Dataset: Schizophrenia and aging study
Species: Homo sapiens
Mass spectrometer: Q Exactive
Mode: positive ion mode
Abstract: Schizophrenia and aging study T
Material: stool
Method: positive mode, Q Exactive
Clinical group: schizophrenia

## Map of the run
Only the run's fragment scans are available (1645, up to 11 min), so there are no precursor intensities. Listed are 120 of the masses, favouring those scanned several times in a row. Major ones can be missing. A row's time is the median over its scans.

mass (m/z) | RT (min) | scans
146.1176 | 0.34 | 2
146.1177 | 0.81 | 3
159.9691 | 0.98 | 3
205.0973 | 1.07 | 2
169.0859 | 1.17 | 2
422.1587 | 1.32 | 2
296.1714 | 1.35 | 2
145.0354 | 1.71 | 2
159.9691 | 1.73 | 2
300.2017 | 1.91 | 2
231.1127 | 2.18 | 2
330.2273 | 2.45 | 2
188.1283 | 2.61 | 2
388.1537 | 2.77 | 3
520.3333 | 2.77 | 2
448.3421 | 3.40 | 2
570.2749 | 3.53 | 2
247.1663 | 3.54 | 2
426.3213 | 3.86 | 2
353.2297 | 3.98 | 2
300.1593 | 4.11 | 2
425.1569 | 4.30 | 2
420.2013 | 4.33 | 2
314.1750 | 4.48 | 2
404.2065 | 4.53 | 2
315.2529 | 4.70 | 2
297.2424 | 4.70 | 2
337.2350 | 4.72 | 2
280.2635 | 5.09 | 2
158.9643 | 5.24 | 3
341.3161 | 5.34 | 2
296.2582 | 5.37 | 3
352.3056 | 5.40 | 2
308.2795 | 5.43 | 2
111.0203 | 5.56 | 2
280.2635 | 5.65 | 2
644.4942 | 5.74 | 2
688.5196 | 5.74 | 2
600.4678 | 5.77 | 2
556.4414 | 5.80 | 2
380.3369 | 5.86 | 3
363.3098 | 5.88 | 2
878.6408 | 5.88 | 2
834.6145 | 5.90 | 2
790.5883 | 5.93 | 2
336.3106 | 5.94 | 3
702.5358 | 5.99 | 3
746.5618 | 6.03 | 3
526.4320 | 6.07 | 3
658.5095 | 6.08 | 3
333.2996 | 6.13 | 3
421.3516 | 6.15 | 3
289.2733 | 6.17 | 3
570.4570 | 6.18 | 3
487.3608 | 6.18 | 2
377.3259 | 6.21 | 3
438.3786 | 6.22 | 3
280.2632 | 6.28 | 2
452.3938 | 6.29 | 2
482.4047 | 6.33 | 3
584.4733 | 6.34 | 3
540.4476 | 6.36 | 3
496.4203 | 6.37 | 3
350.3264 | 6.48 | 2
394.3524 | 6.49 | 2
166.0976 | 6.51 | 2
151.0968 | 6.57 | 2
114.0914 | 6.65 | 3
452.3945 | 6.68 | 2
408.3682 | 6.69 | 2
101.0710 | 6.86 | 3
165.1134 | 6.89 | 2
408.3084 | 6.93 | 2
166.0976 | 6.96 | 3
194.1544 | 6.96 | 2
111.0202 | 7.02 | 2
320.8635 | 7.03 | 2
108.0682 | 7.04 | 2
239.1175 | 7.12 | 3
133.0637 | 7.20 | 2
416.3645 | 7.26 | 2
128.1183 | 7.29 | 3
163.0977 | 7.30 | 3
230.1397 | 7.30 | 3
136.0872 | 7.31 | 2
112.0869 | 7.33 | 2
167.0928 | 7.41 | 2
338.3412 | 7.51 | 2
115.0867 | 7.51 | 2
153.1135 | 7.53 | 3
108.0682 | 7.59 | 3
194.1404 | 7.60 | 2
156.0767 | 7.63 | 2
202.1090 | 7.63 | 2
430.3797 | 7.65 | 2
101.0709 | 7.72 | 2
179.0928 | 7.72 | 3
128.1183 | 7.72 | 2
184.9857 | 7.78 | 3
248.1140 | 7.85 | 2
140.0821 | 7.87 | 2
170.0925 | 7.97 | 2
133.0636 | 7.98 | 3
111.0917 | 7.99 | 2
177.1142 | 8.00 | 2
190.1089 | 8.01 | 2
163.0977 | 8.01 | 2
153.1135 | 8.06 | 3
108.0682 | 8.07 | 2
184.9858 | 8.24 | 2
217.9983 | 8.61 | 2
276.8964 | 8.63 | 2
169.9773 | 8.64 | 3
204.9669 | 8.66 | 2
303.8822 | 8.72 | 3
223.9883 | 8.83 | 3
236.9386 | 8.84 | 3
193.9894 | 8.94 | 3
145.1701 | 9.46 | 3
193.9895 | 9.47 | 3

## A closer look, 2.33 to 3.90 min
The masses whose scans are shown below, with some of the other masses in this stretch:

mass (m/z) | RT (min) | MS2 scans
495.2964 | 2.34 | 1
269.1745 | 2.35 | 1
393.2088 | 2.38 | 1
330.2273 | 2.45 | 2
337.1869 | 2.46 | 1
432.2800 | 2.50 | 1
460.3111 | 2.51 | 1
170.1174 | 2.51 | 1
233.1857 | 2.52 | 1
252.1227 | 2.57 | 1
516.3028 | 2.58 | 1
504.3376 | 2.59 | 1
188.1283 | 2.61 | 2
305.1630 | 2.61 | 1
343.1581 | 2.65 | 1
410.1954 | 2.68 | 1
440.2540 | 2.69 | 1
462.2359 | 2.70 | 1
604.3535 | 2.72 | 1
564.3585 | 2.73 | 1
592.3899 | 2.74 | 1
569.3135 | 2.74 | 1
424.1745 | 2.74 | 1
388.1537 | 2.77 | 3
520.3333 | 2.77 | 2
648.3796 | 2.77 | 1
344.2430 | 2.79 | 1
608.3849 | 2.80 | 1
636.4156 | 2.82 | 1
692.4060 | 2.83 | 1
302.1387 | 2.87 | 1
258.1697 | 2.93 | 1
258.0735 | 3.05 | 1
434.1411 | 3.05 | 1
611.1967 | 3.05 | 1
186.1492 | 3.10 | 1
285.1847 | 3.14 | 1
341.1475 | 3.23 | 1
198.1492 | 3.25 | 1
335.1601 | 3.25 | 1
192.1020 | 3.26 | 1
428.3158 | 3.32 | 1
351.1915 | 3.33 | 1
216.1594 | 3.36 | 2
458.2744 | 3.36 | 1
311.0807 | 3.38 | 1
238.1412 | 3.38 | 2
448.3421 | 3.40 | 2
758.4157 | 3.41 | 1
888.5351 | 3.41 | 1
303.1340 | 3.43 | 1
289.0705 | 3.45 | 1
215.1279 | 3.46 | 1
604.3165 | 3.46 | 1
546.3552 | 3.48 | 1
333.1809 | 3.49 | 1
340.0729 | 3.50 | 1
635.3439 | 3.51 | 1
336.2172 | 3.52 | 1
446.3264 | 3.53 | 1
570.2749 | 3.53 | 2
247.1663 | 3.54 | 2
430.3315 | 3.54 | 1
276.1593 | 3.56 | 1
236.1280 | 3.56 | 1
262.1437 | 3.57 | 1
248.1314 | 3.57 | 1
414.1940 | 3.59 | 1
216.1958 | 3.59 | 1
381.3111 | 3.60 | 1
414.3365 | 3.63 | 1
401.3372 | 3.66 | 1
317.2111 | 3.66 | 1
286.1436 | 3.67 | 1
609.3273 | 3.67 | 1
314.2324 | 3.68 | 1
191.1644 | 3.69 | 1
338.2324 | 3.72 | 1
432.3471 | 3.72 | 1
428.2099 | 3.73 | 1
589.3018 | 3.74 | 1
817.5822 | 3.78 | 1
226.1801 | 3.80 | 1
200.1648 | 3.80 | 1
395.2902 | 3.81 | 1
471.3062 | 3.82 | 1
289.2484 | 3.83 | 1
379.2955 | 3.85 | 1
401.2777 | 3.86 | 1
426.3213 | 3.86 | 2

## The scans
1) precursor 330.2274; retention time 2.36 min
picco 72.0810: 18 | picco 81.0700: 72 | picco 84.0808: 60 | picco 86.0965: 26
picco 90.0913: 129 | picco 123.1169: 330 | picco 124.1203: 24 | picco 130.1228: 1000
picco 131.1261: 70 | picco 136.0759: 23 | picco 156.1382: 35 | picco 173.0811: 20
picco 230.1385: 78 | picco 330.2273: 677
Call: Likely formula C17H31NO5 ([M+H]+, ion C17H32NO5+). Estimated probability 0.98.
Peaks: 81.0700: C6H9+; 84.0808: C5H10N+; 90.0913: C4H12NO+; 123.1169: C9H15+; 130.1228: C7H16NO+; 230.1385: C11H20NO4+; 330.2273: precursor

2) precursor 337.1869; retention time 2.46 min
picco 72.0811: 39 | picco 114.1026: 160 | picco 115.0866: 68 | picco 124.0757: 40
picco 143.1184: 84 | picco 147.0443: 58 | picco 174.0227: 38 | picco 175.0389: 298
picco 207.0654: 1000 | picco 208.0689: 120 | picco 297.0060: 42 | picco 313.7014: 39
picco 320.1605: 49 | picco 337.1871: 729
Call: [M+H]+ of C16H24N4O4; probably Sinapoylagmatine, COc1cc(C=CC(=O)NCCCCN=C(N)N)cc(OC)c1O or a near isomer. Estimated probability 0.88. Likely class: Cinnamic acids and derivatives.
Peaks: 114.1026: C5H12N3+; 115.0866: C5H11N2O+; 143.1184: C7H15N2O+; 147.0443: C9H7O2+; 175.0389: C10H7O3+; 207.0654: C11H11O4+; 320.1605: C16H22N3O4+ (NH3 lost); 337.1871: precursor
Structure candidates for C16H24N4O4 [M+H]+, most likely first: 33% Sinapoylagmatine, COc1cc(C=CC(=O)NCCCCN=C(N)N)cc(OC)c1O; 67% something else

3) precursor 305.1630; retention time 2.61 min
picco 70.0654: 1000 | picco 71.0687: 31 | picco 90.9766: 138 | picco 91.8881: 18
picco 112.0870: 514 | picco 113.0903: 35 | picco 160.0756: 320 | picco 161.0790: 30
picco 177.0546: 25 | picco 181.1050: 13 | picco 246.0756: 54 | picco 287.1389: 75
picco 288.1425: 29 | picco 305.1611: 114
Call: By mass alone: 112.0870 C5H10N3+, 70.0654 C4H8N+. Commonly read as 70.0654 (proline immonium), though other structures fit.

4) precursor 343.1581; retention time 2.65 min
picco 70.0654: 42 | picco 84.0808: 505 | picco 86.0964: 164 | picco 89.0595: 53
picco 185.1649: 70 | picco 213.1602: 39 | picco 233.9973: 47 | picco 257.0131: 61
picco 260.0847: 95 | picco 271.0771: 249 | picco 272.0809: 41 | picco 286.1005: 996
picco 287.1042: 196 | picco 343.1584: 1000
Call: Likely formula C18H22N4OS ([M+H]+, ion C18H23N4OS+). Estimated probability 0.89.
Peaks: 70.0654: C4H8N+; 84.0808: C5H10N+; 86.0964: C5H12N+; 260.0847: C13H14N3OS+ (C5H9N lost); 271.0771: C14H13N3OS+•; 286.1005: C15H16N3OS+ (C3H7N lost); 343.1584: precursor

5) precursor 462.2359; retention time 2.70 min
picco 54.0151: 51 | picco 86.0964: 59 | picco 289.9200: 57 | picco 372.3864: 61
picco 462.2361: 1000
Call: Ion formula C25H33N3NaO4+; adduct and structure open. Another ion of the same compound would help confirm this.

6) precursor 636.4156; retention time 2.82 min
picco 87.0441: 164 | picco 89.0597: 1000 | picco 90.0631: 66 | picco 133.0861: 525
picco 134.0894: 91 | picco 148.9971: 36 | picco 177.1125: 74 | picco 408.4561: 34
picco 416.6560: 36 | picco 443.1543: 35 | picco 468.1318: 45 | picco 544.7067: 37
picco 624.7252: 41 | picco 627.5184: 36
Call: Tentative composition C28H62NO14+. The call may need more than this one scan. Estimated probability 0.68.
Peaks: 87.0441: C4H7O2+; 89.0597: C4H9O2+; 133.0861: C6H13O3+; 177.1125: C8H17O4+

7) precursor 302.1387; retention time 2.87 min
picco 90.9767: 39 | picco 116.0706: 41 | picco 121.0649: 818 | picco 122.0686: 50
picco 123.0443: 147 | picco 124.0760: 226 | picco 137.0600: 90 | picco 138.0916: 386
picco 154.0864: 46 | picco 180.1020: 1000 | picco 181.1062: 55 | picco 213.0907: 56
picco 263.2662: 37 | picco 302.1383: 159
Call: Tentatively Dihydro-N-Caffeoyltyramine, O=C(CCc1ccc(O)c(O)c1)NCCc1ccc(O)cc1 (C17H19NO4, [M+H]+). Estimated probability 0.67.
Peaks: 116.0706: C5H10NO2+; 121.0649: C8H9O+; 123.0443: C7H7O2+; 124.0760: C7H10NO+; 137.0600: C8H9O2+; 138.0916: C8H12NO+; 154.0864: C8H12NO2+; 180.1020: C10H14NO2+; 213.0907: C14H13O2+ (C3H7NO2 lost); 302.1383: precursor
Structure candidates for C17H19NO4 [M+H]+, most likely first: 67% Dihydro-N-Caffeoyltyramine, O=C(CCc1ccc(O)c(O)c1)NCCc1ccc(O)cc1; 12% O=CN1CCC2=C(CCC(=O)C2)C1Cc1ccc(O)c(O)c1; 21% something else

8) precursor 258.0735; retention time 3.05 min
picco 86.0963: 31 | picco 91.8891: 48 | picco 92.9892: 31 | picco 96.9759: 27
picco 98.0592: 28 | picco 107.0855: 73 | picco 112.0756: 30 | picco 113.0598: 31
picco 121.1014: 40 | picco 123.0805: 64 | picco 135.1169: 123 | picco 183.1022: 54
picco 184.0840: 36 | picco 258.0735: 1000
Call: Ion formula C12H13NNaO4+; adduct and structure open. Another ion of the same compound would help confirm this.

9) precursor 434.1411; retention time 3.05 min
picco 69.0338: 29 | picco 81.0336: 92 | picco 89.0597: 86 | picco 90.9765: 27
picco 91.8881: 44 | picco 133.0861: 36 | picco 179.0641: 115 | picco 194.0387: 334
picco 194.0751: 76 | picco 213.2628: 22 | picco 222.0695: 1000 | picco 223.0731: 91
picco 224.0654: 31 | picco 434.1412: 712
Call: By mass alone: 89.0597 C4H9O2+, 81.0336 C5H5O+. Candidate ion formulas, none certain: C17H28N3O6S2+ 0.22.

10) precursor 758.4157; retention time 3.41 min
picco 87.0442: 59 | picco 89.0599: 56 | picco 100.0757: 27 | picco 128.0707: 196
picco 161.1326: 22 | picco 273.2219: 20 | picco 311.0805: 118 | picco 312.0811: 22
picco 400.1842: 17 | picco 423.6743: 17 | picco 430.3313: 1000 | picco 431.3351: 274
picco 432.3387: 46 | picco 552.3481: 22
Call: By mass alone: 128.0707 C6H10NO2+, 89.0599 C4H9O2+, 87.0442 C4H7O2+.

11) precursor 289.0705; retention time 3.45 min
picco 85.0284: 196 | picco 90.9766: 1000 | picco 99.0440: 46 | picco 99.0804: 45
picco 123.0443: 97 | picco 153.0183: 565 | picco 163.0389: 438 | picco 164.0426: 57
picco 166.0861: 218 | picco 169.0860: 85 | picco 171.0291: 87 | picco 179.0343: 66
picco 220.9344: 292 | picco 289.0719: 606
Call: Likely formula C15H12O6 ([M+H]+, ion C15H13O6+).

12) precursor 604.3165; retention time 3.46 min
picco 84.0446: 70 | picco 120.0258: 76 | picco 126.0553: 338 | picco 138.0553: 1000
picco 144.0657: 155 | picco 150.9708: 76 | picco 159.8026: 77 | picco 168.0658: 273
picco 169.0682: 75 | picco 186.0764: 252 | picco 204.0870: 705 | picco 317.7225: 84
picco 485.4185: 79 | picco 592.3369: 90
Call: By mass alone: 168.0658 C8H10NO3+, 144.0657 C6H10NO3+, 138.0553 C7H8NO2+, 126.0553 C6H8NO2+, 84.0446 C4H6NO+. Candidate ion formulas, none certain: C29H52NO8P2+ 0.30.

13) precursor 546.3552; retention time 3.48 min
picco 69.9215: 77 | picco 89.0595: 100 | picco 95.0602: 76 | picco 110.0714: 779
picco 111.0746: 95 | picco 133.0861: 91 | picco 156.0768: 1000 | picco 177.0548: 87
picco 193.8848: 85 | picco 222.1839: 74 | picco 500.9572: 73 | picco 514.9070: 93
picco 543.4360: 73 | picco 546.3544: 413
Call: Tentative composition C30H48N3O6+. This scan alone may not settle the call. Estimated probability 0.62.
Peaks: 95.0602: C5H7N2+; 110.0714: C5H8N3+; 156.0768: C6H10N3O2+; 177.0548: C10H9O3+; 546.3544: precursor
Structure candidates for C30H47N3O6 [M+H]+, most likely first: 7% His-CA, CC(CCC(=O)NC(Cc1cnc[nH]1)C(=O)O)C1CCC2C3C(O)CC4CC(O)CCC4(C)C3CC(O)C12C; 4% His-bMCA, CC(CCC(=O)NC(Cc1cnc[nH]1)C(=O)O)C1CCC2C3C(O)C(O)C4CC(O)CCC4(C)C3CCC12C (in silico); 89% something else

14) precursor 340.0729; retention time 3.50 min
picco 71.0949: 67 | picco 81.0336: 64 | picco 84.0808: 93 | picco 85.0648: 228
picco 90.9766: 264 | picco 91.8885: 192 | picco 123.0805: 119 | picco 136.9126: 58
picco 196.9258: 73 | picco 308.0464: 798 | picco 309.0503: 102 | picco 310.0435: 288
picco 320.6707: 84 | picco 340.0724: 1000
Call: Losses from the precursor: CH4O to 308.0464. By mass alone: 123.0805 C8H11O+, 85.0648 C5H9O+, 84.0808 C5H10N+, 81.0336 C5H5O+.

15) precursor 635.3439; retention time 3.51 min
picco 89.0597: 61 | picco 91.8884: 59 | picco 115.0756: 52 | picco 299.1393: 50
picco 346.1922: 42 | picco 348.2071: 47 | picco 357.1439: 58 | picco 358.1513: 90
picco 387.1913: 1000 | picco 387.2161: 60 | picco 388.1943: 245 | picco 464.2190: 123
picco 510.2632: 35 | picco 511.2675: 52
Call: By mass alone: 115.0756 C6H11O2+, 89.0597 C4H9O2+.

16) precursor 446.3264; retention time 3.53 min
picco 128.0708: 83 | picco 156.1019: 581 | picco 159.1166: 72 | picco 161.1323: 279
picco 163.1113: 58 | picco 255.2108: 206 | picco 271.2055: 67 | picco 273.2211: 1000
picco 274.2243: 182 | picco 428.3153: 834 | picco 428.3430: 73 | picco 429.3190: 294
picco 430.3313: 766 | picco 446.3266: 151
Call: Ion formula C27H44NO4+; adduct and structure open. Estimated probability 1.00. Likely class: Steroids and steroid derivatives.
Peaks: 128.0708: C6H10NO2+; 156.1019: C8H14NO2+; 159.1166: C12H15+; 161.1323: C12H17+; 163.1113: C11H15O+; 255.2108: C19H27+; 271.2055: C19H27O+; 273.2211: C19H29O+; 428.3153: C27H42NO3+ (H2O lost); 446.3266: precursor

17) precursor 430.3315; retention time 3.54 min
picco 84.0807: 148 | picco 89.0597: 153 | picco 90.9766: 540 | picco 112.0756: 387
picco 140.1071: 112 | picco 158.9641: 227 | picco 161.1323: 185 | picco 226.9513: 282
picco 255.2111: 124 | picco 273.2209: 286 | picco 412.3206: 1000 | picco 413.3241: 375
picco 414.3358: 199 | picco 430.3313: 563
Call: Ion formula C27H44NO3+; adduct and structure open. Possibly formed in the source. Estimated probability 0.99.
Peaks: 84.0807: C5H10N+; 112.0756: C6H10NO+; 140.1071: C8H14NO+; 161.1323: C12H17+; 255.2111: C19H27+; 273.2209: C19H29O+; 412.3206: C27H42NO2+ (H2O lost); 430.3313: precursor

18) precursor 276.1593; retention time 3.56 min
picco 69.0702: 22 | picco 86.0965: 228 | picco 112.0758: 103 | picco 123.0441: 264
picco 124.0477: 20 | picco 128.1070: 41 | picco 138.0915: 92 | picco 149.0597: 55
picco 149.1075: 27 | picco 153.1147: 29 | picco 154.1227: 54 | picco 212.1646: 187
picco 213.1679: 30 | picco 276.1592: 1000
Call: Likely formula C16H21NO3 ([M+H]+, ion C16H22NO3+). Estimated probability 0.97.
Peaks: 69.0702: C5H9+; 86.0965: C5H12N+; 112.0758: C6H10NO+; 123.0441: C7H7O2+; 128.1070: C7H14NO+; 138.0915: C8H12NO+; 149.0597: C9H9O2+; 154.1227: C9H16NO+; 276.1592: precursor
Structure candidates for C16H21NO3 [M+H]+, most likely first: 21% O=C(C=CCCc1ccc(O)c(O)c1)N1CCCCC1 (in silico); 79% something else

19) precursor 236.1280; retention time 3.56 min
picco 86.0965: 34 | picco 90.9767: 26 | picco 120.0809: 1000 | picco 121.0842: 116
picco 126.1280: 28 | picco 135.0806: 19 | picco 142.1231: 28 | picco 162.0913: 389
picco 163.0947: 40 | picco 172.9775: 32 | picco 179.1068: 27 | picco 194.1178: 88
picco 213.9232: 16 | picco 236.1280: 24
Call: [M+H]+ of C13H17NO3, probably ethyl 2-acetamido-3-phenylpropanoate, CCOC(=O)C(Cc1ccccc1)NC(C)=O. Estimated probability 0.79. Likely class: Carboxylic acids and derivatives.
Peaks: 120.0809: C8H10N+ phenylalanine immonium; 162.0913: C10H12NO+ (C3H6O2 lost); 194.1178: C11H16NO2+ (C2H2O lost); 236.1280: precursor
Structure candidates for C13H17NO3 [M+H]+, most likely first: 79% ethyl 2-acetamido-3-phenylpropanoate, CCOC(=O)C(Cc1ccccc1)NC(C)=O; 21% something else

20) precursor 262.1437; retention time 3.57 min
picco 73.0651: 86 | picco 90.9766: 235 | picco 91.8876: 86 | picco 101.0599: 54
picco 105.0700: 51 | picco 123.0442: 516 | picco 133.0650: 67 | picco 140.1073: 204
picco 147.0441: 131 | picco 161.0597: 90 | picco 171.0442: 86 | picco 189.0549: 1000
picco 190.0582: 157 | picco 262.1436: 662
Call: Likely formula C15H19NO3 ([M+H]+, ion C15H20NO3+). Estimated probability 0.96. Likely class: Phenols.
Peaks: 73.0651: C4H9O+; 101.0599: C5H9O2+; 105.0700: C8H9+; 123.0442: C7H7O2+; 133.0650: C9H9O+; 140.1073: C8H14NO+; 147.0441: C9H7O2+; 161.0597: C10H9O2+; 189.0549: C11H9O3+ (C4H11N lost); 262.1436: precursor
Structure candidates for C15H19NO3 [M+H]+, most likely first: 20% CC(C)CNC(=O)C=CC=Cc1ccc(O)c(O)c1 (in silico); 80% something else

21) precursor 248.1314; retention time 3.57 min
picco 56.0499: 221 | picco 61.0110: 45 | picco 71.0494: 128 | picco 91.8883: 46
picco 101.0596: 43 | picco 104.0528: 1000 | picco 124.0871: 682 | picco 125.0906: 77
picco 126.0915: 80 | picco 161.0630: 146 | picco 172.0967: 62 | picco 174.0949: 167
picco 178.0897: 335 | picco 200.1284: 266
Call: Likely formula C11H21NO3S ([M+H]+, ion C11H22NO3S+). Estimated probability 1.00. Likely class: Carboxylic acids and derivatives.
Peaks: 56.0499: C3H6N+; 61.0110: C2H5S+; 71.0494: C4H7O+; 101.0596: C5H9O2+; 104.0528: C4H10NS+; 161.0630: C7H13O2S+ (C4H9NO lost); 172.0967: C8H14NO3+ (C3H8S lost); 174.0949: C8H16NOS+ (C3H6O2 lost); 178.0897: C7H16NO2S+ (C4H6O lost); 200.1284: C10H18NO3+ (CH4S lost)
Structure candidates for C11H21NO3S [M+H]+, most likely first: 24% CCCC(=O)NC(CCSC)C(=O)OCC (in silico); 76% something else

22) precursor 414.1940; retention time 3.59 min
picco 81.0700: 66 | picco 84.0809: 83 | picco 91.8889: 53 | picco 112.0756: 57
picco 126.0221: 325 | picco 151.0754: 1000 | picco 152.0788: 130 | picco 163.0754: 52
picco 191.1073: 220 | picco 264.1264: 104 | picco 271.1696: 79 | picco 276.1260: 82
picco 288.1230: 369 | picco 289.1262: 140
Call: Likely formula C20H31NO6S ([M+H]+, ion C20H32NO6S+). Estimated probability 0.91. Likely class: Benzopyrans.
Peaks: 81.0700: C6H9+; 84.0809: C5H10N+; 112.0756: C6H10NO+; 126.0221: C2H8NO3S+; 151.0754: C9H11O2+; 163.0754: C10H11O2+; 191.1073: C12H15O2+; 264.1264: C11H22NO4S+; 271.1696: C18H23O2+; 276.1260: C12H22NO4S+
Structure candidates for C20H31NO6S [M+H]+, most likely first: 23% Cc1c(O)cc2c(c1C)OC(C)(CCCC(C)C(=O)NCCS(=O)(=O)O)CC2 (in silico); 77% something else

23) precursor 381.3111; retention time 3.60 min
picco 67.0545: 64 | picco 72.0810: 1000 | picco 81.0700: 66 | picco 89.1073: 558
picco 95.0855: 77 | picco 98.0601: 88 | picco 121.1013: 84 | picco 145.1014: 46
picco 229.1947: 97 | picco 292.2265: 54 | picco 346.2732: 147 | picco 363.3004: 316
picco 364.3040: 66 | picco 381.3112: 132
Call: Likely formula C22H40N2O3 ([M+H]+, ion C22H41N2O3+). Estimated probability 0.80.
Peaks: 67.0545: C5H7+; 72.0810: C4H10N+; 81.0700: C6H9+; 89.1073: C4H13N2+; 95.0855: C7H11+; 98.0601: C5H8NO+; 121.1013: C9H13+; 145.1014: C11H13+; 292.2265: C18H30NO2+ (C4H11NO lost); 346.2732: C22H36NO2+ (H2O + NH3 lost); 363.3004: C22H39N2O2+ (H2O lost); 381.3112: precursor
Structure candidates for C22H40N2O3 [M+H]+, most likely first: 11% CCCCCC(O)C=CC1CCC(=O)C1CCCCC(=O)NCCCCN (in silico); 89% something else

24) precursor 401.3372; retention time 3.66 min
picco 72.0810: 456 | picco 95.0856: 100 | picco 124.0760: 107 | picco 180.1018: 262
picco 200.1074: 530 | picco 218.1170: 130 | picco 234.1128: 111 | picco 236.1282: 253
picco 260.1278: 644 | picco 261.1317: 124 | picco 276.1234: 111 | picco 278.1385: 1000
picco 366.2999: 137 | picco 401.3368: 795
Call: Ion formula C22H45N2O4+; adduct and structure open. This scan alone may not settle the call.

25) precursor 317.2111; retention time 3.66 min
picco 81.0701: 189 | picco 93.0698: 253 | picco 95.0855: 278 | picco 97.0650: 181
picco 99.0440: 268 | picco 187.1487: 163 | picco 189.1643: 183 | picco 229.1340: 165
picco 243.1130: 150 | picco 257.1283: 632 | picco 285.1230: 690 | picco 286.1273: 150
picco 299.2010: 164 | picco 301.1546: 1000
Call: Ion formula C20H29O3+; adduct and structure open. Much of the strong signal is not assigned to this ion.

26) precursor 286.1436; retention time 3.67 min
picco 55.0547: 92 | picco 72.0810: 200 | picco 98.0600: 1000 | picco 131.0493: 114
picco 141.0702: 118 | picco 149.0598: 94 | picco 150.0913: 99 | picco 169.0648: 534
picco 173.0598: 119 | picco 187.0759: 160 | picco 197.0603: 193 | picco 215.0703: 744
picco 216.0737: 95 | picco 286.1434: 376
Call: Likely formula C17H19NO3 ([M+H]+, ion C17H20NO3+). Estimated probability 0.97.
Peaks: 55.0547: C4H7+; 72.0810: C4H10N+; 98.0600: C5H8NO+; 131.0493: C9H7O+; 141.0702: C11H9+; 149.0598: C9H9O2+; 150.0913: C9H12NO+; 169.0648: C12H9O+; 173.0598: C11H9O2+; 187.0759: C12H11O2+ (C5H9NO lost); 197.0603: C13H9O2+ (C4H11NO lost); 215.0703: C13H11O3+ (C4H9N lost); 286.1434: precursor
Structure candidates for C17H19NO3 [M+H]+, most likely first: 17% O=C(C=CC=CC=Cc1ccc(O)c(O)c1)N1CCCC1 (in silico); 83% something else

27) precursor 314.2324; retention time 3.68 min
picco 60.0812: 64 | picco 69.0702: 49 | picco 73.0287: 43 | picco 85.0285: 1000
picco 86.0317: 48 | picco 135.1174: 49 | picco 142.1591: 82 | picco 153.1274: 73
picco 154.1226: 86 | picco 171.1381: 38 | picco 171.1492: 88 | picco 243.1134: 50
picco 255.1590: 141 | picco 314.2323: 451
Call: Level 3: CAR 10:1 | C17H31NO4 | [M+H]+.
Peaks: 60.0812: C3H10N+; 69.0702: C5H9+; 73.0287: C3H5O2+; 85.0285: C4H5O2+; 135.1174: C10H15+; 142.1591: C9H20N+; 153.1274: C10H17O+; 154.1226: C9H16NO+; 255.1590: C14H23O4+ (C3H9N lost); 314.2323: precursor

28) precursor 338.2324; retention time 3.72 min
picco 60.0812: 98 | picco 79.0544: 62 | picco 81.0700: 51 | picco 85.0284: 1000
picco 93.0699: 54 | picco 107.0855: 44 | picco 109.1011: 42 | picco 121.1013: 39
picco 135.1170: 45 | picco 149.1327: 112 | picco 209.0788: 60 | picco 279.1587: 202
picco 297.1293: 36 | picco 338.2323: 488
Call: [M+H]+ of CAR 12:3, C19H31NO4 (rule-based lipid annotation).
Peaks: 60.0812: C3H10N+; 79.0544: C6H7+; 81.0700: C6H9+; 85.0284: C4H5O2+; 93.0699: C7H9+; 107.0855: C8H11+; 109.1011: C8H13+; 135.1170: C10H15+; 149.1327: C11H17+; 279.1587: C16H23O4+ (C3H9N lost); 338.2323: precursor

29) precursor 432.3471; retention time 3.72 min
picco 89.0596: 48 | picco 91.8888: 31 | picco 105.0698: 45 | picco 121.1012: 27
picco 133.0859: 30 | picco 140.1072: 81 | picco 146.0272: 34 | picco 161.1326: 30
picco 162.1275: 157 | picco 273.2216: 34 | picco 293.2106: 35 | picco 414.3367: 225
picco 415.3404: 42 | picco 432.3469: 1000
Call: Likely formula C27H45NO3 ([M+H]+, ion C27H46NO3+). Estimated probability 0.93. Likely class: Steroids and steroid derivatives.
Peaks: 105.0698: C8H9+; 121.1012: C9H13+; 140.1072: C8H14NO+; 161.1326: C12H17+; 162.1275: C11H16N+; 273.2216: C19H29O+; 293.2106: C18H29O3+; 414.3367: C27H44NO2+ (H2O lost); 432.3469: precursor

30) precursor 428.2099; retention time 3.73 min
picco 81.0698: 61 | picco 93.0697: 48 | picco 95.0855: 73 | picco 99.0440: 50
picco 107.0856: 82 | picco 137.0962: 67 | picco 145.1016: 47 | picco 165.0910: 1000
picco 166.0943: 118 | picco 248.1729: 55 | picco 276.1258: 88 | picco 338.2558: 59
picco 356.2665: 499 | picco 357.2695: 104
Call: Tentative composition C21H34NO6S+. Estimated probability 0.86.
Peaks: 81.0698: C6H9+; 93.0697: C7H9+; 95.0855: C7H11+; 99.0440: C5H7O2+; 107.0856: C8H11+; 137.0962: C9H13O+; 145.1016: C11H13+; 165.0910: C10H13O2+; 276.1258: C12H22NO4S+

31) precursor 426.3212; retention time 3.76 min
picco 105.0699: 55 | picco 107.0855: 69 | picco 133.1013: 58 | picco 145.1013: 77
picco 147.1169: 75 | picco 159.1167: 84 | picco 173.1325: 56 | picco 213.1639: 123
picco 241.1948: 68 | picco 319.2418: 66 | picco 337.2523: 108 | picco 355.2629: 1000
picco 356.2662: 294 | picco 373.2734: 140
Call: C24H40O5, seen as [M+NH4]+. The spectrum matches cholic acid, CC(CCC(=O)O)C1CCC2C3C(O)CC4CC(O)CCC4(C)C3CC(O)C12C (MSI level 2). No standard was run, so an isomer is possible. (Lipids and lipid-like molecules / Steroids and steroid derivatives).
Peaks: 105.0699: C8H9+; 107.0855: C8H11+; 133.1013: C10H13+; 145.1013: C11H13+; 147.1169: C11H15+; 159.1167: C12H15+; 173.1325: C13H17+; 213.1639: C16H21+; 337.2523: C24H33O+; 355.2629: C24H35O2+; 373.2734: C24H37O3+ (2 H2O + NH3 lost)

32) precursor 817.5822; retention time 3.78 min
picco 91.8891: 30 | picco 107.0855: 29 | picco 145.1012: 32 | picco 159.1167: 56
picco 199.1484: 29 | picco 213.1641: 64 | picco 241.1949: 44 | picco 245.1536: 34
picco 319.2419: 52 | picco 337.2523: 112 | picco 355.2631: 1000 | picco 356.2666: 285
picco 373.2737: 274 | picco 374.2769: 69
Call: Comes out with scan 31, and together they fit one molecule, C24H40O5, as [M+NH4]+ there and [2M+H]+ here. The ion is then C48H81O10+.
Peaks: 159.1167: C12H15+; 213.1641: C16H21+; 241.1949: C18H25+; 319.2419: C24H31+; 337.2523: C24H33O+; 355.2631: C24H35O2+; 373.2737: C24H37O3+

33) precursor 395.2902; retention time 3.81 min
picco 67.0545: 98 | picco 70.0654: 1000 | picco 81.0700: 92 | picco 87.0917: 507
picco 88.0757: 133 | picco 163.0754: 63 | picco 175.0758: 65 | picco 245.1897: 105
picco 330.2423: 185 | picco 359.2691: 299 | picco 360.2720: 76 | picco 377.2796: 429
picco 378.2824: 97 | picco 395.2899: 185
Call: Likely formula C22H38N2O4 ([M+H]+, ion C22H39N2O4+). Estimated probability 0.84.
Peaks: 67.0545: C5H7+; 70.0654: C4H8N+; 81.0700: C6H9+; 87.0917: C4H11N2+; 88.0757: C4H10NO+; 163.0754: C10H11O2+; 175.0758: C11H11O2+; 245.1897: C17H25O+; 330.2423: C21H32NO2+; 359.2691: C22H35N2O2+ (2 H2O lost); 377.2796: C22H37N2O3+ (H2O lost); 395.2899: precursor

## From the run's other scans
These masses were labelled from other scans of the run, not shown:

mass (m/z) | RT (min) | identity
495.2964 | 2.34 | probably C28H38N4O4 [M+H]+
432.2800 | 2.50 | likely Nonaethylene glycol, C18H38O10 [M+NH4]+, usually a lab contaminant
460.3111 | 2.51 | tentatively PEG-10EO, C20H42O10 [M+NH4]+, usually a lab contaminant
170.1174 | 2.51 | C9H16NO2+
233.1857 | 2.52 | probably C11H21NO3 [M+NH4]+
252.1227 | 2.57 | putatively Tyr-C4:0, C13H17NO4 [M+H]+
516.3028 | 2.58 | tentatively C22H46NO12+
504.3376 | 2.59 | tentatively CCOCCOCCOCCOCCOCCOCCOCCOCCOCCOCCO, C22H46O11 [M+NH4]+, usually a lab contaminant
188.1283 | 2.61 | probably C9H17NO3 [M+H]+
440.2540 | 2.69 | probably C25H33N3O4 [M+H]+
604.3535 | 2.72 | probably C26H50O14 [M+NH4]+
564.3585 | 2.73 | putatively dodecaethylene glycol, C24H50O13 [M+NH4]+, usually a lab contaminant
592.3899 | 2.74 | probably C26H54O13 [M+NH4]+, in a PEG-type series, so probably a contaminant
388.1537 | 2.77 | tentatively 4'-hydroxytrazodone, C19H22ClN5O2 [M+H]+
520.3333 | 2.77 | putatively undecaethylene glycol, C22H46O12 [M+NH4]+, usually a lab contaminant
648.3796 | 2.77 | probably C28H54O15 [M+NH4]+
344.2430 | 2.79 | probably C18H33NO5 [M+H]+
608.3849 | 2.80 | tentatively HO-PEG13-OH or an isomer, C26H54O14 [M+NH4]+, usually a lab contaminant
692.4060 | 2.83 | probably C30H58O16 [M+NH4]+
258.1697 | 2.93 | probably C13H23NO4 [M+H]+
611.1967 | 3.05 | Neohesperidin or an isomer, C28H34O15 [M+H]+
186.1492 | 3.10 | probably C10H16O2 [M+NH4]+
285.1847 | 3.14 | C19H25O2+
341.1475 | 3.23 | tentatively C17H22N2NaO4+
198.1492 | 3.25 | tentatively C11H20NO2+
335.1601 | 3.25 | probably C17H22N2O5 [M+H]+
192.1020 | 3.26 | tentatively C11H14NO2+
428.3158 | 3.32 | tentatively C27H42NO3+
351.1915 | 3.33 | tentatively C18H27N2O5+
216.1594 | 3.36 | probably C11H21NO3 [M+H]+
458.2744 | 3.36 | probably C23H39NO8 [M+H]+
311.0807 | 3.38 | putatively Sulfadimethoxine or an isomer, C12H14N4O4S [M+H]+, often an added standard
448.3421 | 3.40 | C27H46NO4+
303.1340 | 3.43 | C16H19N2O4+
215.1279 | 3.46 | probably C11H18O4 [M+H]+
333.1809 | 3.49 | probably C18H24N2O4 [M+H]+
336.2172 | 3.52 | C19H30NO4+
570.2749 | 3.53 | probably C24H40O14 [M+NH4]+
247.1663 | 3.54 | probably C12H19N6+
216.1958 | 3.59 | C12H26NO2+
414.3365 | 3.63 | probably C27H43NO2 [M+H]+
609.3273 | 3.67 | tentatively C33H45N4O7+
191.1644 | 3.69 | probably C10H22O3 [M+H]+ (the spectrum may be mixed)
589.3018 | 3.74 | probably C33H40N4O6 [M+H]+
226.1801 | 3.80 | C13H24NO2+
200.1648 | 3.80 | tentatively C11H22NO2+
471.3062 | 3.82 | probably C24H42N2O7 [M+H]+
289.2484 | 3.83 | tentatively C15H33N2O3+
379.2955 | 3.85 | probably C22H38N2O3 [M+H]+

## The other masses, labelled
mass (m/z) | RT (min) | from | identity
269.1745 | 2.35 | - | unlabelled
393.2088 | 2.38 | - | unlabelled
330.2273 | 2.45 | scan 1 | probably C17H31NO5 [M+H]+
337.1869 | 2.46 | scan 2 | likely Sinapoylagmatine or an isomer, C16H24N4O4 [M+H]+
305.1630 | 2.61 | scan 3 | unlabelled
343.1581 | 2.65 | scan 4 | probably C18H22N4OS [M+H]+
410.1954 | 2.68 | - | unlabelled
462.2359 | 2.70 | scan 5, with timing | probably [M+Na]+ of the molecule that gives 440.2540 (C25H33N3O4)
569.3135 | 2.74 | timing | probably [M+Na]+ of the molecule that gives 564.3585 (putatively dodecaethylene glycol), usually a lab contaminant
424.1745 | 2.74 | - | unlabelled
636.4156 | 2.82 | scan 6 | tentatively C28H62NO14+, in a PEG-type series, so probably a contaminant
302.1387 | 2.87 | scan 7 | tentatively Dihydro-N-Caffeoyltyramine, C17H19NO4 [M+H]+
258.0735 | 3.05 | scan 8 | probably C12H13NNaO4+
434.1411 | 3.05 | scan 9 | unlabelled
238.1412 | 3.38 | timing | probably [M+Na]+ of the molecule that gives 216.1594 (C11H21NO3)
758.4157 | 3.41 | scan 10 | unlabelled
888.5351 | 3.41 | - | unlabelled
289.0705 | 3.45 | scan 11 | probably C15H12O6 [M+H]+
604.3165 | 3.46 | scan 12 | unlabelled
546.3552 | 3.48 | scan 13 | tentatively C30H48N3O6+
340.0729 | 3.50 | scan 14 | unlabelled
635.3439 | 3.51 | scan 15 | unlabelled
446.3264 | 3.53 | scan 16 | C27H44NO4+
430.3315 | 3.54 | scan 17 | C27H44NO3+
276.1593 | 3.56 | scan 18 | probably C16H21NO3 [M+H]+
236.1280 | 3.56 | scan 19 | likely ethyl 2-acetamido-3-phenylpropanoate, C13H17NO3 [M+H]+
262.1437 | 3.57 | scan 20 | probably C15H19NO3 [M+H]+
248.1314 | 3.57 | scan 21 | probably C11H21NO3S [M+H]+
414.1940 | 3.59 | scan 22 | probably C20H31NO6S [M+H]+
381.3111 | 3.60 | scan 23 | probably C22H40N2O3 [M+H]+
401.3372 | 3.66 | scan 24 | probably C22H45N2O4+
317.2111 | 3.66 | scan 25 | probably C20H29O3+ (the spectrum may be mixed)
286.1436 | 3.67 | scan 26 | probably C17H19NO3 [M+H]+
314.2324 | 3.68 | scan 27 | CAR 10:1, C17H31NO4 [M+H]+
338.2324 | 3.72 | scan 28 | CAR 12:3, C19H31NO4 [M+H]+
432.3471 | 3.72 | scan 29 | probably C27H45NO3 [M+H]+
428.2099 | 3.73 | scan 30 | tentatively C21H34NO6S+
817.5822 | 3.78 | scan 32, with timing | probably [2M+H]+ of the molecule that gives 426.3213 (putatively cholic acid)
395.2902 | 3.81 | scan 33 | probably C22H38N2O4 [M+H]+
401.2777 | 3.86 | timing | probably [M+Na]+ of the molecule that gives 379.2955 (C22H38N2O3)
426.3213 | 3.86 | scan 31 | putatively cholic acid, C24H40O5 [M+NH4]+

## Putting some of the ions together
- At 2.69 min, 2 masses probably come from one molecule, C25H33N3O4: 440.2540 [M+H]+ and 462.2359 [M+Na]+.
- At 2.73 min, 2 masses probably come from one molecule, putatively dodecaethylene glycol (C24H50O13), usually a lab contaminant: 564.3585 [M+NH4]+ and 569.3135 [M+Na]+.
- At 3.36 min, 2 masses probably come from one molecule, C11H21NO3: 216.1594 [M+H]+ and 238.1412 [M+Na]+.
- At 3.85 min, 2 masses probably come from one molecule, C22H38N2O3: 379.2955 [M+H]+ and 401.2777 [M+Na]+.
- At 3.86 min, 2 masses probably come from one molecule, putatively cholic acid (C24H40O5): 426.3213 [M+NH4]+ and 817.5822 [2M+H]+.